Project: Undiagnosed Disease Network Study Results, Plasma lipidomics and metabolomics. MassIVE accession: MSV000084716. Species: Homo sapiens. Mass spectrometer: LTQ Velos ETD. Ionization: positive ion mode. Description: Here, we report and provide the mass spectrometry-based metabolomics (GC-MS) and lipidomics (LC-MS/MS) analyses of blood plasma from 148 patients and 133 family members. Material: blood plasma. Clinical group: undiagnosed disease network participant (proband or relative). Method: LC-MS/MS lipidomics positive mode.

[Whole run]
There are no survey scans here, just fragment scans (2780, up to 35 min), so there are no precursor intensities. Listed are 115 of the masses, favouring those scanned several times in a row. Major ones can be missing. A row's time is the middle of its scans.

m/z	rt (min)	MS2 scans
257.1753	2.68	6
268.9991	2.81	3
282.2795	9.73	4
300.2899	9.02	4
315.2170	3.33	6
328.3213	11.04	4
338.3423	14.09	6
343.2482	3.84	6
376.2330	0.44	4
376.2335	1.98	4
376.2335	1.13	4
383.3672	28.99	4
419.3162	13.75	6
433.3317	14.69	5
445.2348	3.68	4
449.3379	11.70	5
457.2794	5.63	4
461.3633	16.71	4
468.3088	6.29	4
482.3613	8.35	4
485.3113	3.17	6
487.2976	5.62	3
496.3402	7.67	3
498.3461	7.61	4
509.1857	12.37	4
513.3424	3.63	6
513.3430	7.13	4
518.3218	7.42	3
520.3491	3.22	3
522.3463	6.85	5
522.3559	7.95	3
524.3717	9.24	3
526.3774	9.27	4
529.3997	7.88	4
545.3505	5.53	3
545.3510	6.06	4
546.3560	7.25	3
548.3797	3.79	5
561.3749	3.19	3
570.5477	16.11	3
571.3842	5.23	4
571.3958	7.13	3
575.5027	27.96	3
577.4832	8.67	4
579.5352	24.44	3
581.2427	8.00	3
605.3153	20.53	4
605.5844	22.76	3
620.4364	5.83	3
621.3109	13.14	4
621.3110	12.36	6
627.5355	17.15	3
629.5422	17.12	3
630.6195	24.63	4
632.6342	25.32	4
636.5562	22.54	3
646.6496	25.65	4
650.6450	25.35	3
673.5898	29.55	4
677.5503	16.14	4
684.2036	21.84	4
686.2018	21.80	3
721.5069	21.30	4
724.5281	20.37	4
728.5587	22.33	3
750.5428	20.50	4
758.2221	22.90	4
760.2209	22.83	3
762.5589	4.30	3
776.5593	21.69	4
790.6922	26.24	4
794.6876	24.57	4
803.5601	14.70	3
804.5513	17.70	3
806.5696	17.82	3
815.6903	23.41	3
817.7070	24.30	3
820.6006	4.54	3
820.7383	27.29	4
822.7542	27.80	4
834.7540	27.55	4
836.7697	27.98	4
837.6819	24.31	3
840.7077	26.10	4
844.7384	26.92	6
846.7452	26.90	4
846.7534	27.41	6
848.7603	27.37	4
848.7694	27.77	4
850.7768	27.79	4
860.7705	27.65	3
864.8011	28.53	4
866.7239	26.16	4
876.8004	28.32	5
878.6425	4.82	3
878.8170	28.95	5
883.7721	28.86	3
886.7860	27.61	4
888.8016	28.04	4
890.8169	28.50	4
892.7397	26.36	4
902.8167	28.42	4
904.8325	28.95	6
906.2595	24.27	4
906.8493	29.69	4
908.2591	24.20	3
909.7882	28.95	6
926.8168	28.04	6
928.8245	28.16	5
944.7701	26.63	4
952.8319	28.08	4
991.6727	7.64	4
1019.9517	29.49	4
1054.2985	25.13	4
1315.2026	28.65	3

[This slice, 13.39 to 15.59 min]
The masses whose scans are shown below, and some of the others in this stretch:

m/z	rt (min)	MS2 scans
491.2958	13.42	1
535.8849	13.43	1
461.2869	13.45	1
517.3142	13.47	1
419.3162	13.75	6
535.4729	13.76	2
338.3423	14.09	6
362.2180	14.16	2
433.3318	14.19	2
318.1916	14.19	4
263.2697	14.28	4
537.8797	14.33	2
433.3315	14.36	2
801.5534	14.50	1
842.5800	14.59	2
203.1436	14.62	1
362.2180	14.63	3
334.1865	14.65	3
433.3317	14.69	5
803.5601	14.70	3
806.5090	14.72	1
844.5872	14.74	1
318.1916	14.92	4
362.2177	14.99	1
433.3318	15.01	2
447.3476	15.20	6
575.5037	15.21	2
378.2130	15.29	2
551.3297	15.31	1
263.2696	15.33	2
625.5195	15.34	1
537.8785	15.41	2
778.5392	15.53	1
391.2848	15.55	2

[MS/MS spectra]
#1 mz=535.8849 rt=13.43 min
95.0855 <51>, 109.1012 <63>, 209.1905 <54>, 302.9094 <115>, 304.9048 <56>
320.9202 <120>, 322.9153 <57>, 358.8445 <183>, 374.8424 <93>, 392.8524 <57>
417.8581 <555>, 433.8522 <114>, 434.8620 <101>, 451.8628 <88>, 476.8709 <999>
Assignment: Likely inorganic or metal-containing ion.

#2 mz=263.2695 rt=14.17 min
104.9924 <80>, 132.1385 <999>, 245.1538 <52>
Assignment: Tentative composition C14H35N2O2+.
Fragment ions: 132.1385 C7H18NO+

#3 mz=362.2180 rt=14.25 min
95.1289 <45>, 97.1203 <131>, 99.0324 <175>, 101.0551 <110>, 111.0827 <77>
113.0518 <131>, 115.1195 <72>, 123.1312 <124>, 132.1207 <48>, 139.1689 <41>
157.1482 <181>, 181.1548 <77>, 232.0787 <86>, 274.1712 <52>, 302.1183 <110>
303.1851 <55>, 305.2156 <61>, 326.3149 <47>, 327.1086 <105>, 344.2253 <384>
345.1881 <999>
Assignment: The ion is C17H32NO7+. A better scan would help confirm this.

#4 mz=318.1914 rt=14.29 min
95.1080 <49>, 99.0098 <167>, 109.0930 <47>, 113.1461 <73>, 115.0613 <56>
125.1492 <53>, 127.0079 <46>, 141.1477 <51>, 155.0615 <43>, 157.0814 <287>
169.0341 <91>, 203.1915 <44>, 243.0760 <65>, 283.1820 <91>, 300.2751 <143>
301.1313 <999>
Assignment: The ion is C15H28NO6+. A better scan would help confirm this. Some main peaks are unassigned, so the spectrum may be mixed.

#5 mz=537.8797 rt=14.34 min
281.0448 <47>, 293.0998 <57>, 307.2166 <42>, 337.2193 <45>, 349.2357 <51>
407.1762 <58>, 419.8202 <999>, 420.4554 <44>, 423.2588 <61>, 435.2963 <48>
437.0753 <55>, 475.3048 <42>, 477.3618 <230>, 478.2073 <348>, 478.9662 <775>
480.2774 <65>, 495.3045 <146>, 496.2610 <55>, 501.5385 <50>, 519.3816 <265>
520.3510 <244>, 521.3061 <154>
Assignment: Likely inorganic or metal-containing ion. A better scan would help confirm this.

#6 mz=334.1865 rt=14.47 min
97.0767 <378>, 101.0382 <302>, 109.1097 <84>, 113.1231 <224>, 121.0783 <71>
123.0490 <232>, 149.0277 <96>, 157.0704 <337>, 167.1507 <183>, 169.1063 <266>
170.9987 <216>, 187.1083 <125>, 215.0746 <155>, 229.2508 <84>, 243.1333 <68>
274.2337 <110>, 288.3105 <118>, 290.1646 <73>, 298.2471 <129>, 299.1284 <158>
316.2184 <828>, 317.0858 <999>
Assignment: Small ions: 101.0382 C8H5+, 97.0767 C5H9N2+.

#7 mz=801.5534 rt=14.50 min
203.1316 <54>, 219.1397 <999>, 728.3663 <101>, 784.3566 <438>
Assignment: Tentative composition C48H73N4O6+. A better scan would help confirm this.

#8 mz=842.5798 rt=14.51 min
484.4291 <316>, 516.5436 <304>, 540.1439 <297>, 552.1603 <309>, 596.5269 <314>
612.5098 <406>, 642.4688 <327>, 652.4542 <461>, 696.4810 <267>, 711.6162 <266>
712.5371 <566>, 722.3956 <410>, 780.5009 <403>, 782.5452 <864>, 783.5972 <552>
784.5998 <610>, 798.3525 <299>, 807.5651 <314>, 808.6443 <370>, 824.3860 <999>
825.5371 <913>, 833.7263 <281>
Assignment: Tentative composition C50H76N5O6+. This ion alone may not settle the call.

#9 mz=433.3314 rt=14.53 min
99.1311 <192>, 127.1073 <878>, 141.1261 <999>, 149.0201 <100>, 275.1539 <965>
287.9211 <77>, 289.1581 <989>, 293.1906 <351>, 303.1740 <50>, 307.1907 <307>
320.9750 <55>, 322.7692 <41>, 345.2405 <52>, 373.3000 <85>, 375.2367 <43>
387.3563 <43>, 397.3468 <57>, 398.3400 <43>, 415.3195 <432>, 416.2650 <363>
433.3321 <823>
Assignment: Tentative composition C27H45O4+. Some main peaks are unassigned, so the spectrum may be mixed.

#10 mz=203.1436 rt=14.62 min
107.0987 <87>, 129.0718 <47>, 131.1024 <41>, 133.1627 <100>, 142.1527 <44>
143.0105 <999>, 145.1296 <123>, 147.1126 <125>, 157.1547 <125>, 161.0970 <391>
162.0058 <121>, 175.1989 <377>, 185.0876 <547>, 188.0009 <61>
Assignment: Precursor loses C3H6 to 161.0970.

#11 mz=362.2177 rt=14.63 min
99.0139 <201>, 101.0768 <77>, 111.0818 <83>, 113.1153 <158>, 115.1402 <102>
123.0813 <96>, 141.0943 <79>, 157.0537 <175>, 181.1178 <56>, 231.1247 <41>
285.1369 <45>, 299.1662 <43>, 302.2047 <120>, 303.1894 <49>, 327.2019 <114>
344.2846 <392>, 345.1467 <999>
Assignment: The ion is C17H32NO7+. A better scan would help confirm this.

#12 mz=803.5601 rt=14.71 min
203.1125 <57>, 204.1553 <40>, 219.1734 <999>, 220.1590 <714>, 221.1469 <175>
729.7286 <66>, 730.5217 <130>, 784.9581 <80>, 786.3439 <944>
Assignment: Tentative composition C48H73N4O6+. The selected precursor is its M+2 isotope peak.

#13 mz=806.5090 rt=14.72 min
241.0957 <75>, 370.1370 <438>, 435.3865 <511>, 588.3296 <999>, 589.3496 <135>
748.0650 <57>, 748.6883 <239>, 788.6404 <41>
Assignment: Ion C48H69N3NaO6+, likely [M+Na]+ of C48H69N3O6; structure open. A better scan would help confirm this.
Fragment ions: 589.3496 C35H50NaO6+; 435.3865 C31H49N+•; 370.1370 C17H21N3NaO5+; 241.0957 C12H14N2NaO2+

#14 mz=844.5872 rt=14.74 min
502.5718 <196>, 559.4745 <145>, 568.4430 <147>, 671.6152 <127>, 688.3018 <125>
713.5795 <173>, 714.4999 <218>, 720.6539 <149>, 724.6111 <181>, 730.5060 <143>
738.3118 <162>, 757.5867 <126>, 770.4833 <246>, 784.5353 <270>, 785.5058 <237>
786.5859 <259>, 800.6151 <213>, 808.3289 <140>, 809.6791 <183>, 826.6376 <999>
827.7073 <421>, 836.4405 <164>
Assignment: Tentative composition C49H83NO8P+. A better scan would help confirm this.

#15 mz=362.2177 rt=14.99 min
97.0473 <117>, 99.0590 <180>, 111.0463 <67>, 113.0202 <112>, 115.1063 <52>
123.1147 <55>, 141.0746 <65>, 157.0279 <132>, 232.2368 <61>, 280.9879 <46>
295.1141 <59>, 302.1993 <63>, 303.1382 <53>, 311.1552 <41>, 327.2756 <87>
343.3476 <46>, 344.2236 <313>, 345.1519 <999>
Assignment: The ion is C17H32NO7+. A better scan would help confirm this.

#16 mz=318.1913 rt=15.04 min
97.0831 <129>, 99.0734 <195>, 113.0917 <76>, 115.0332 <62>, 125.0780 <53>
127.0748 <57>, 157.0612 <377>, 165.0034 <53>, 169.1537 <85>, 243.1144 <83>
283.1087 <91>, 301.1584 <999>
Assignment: The ion is C15H28NO6+. A better scan would help confirm this. Some main peaks are unassigned, so the spectrum may be mixed.

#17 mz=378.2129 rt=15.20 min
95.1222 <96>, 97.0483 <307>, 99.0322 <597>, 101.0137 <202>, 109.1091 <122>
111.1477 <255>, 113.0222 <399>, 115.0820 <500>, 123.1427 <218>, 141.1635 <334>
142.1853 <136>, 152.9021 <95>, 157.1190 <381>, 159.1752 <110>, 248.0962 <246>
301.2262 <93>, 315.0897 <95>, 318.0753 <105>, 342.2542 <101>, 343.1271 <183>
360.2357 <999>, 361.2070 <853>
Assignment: Small ions: 159.1752 C10H23O+, 141.1635 C10H21+.

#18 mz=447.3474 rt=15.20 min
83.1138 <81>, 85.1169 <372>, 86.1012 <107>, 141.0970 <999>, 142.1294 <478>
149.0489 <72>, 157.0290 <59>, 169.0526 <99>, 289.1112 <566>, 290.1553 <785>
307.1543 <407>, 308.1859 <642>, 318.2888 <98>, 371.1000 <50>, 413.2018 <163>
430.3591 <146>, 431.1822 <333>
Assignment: Tentative composition C28H47O4+. A better scan would help confirm this. Some main peaks are unassigned, so the spectrum may be mixed.

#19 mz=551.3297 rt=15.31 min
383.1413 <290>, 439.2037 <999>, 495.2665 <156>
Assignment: [M+H]+ of C34H47O4P; best candidate, uncertain: bis(2,4-ditert-butylphenyl) phenyl phosphate, CC(C)(C)c1ccc(OP(=O)(Oc2ccccc2)Oc2ccc(C(C)(C)C)cc2C(C)(C)C)c(C(C)(C)C)c1. Likely class: Organic phosphoric acids and derivatives.
Chance of each structure for C34H47O4P [M+H]+: bis(2,4-ditert-butylphenyl) phenyl phosphate, CC(C)(C)c1ccc(OP(=O)(Oc2ccccc2)Oc2ccc(C(C)(C)C)cc2C(C)(C)C)c(C(C)(C)C)c1 0.55; something else 0.45
Fragment ions: 495.2665 C30H40O4P+ (C4H8 lost); 439.2037 C26H32O4P+; 383.1413 C22H24O4P+

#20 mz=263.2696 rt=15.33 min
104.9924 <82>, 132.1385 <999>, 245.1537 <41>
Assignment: Tentative composition C14H35N2O2+.
Fragment ions: 132.1385 C7H18NO+

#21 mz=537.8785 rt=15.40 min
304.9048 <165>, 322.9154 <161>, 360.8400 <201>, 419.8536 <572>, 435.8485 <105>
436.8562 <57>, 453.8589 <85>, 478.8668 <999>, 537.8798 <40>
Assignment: Likely inorganic or metal-containing ion.

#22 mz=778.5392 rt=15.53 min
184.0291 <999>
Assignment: Tentative composition C44H77NO8P+.
Fragment ions: 184.0291 C8H9O3P+•

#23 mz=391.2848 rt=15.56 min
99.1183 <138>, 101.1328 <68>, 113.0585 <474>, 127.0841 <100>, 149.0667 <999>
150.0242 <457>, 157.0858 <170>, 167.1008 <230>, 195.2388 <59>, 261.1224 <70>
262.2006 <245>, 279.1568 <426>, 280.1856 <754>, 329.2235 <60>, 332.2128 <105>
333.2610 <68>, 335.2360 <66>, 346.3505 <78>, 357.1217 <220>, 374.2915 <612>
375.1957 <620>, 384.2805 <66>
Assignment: Tentative composition C24H39O4+. Some main peaks are unassigned, so the spectrum may be mixed.

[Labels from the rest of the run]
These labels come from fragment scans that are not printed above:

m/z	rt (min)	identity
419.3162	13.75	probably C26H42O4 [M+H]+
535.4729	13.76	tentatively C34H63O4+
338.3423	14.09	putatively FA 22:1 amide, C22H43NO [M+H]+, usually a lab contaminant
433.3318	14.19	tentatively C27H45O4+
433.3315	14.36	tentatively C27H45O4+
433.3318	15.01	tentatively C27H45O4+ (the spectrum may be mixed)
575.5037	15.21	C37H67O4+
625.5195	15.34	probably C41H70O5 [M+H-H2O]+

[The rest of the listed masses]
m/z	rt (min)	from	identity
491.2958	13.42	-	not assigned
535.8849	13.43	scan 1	probably an inorganic or metal-containing ion
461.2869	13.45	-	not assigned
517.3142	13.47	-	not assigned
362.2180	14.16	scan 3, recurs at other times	probably C17H32NO7+ (perhaps background, or a peak's tail)
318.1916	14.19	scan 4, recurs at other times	probably C15H28NO6+ (the spectrum may be mixed) (perhaps background, or a peak's tail)
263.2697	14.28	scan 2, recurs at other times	tentatively C14H35N2O2+ (perhaps background, or a peak's tail)
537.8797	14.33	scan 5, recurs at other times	probably an inorganic or metal-containing ion (perhaps background, or a peak's tail)
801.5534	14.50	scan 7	tentatively C48H73N4O6+
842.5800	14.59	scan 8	tentatively C50H76N5O6+
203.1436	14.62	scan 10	not assigned
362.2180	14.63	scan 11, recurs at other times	probably C17H32NO7+ (perhaps background, or a peak's tail)
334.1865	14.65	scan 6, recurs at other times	not assigned (perhaps background, or a peak's tail)
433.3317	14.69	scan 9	tentatively C27H45O4+ (the spectrum may be mixed)
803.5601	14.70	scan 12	perhaps an isotope peak of C48H73N4O6+
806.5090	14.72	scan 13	probably C48H69N3O6 [M+Na]+
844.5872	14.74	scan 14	tentatively C49H83NO8P+
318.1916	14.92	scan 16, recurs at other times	probably C15H28NO6+ (the spectrum may be mixed) (perhaps background, or a peak's tail)
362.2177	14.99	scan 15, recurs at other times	probably C17H32NO7+ (perhaps background, or a peak's tail)
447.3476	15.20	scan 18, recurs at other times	tentatively C28H47O4+ (the spectrum may be mixed) (perhaps background, or a peak's tail)
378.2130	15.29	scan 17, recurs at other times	not assigned (perhaps background, or a peak's tail)
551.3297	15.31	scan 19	tentatively bis(2,4-ditert-butylphenyl) phenyl phosphate, C34H47O4P [M+H]+, usually a lab contaminant
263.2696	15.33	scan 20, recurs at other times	tentatively C14H35N2O2+ (perhaps background, or a peak's tail)
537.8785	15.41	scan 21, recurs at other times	probably an inorganic or metal-containing ion (perhaps background, or a peak's tail)
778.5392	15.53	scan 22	tentatively C44H77NO8P+
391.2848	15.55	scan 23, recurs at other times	tentatively C24H39O4+ (the spectrum may be mixed) (perhaps background, or a peak's tail)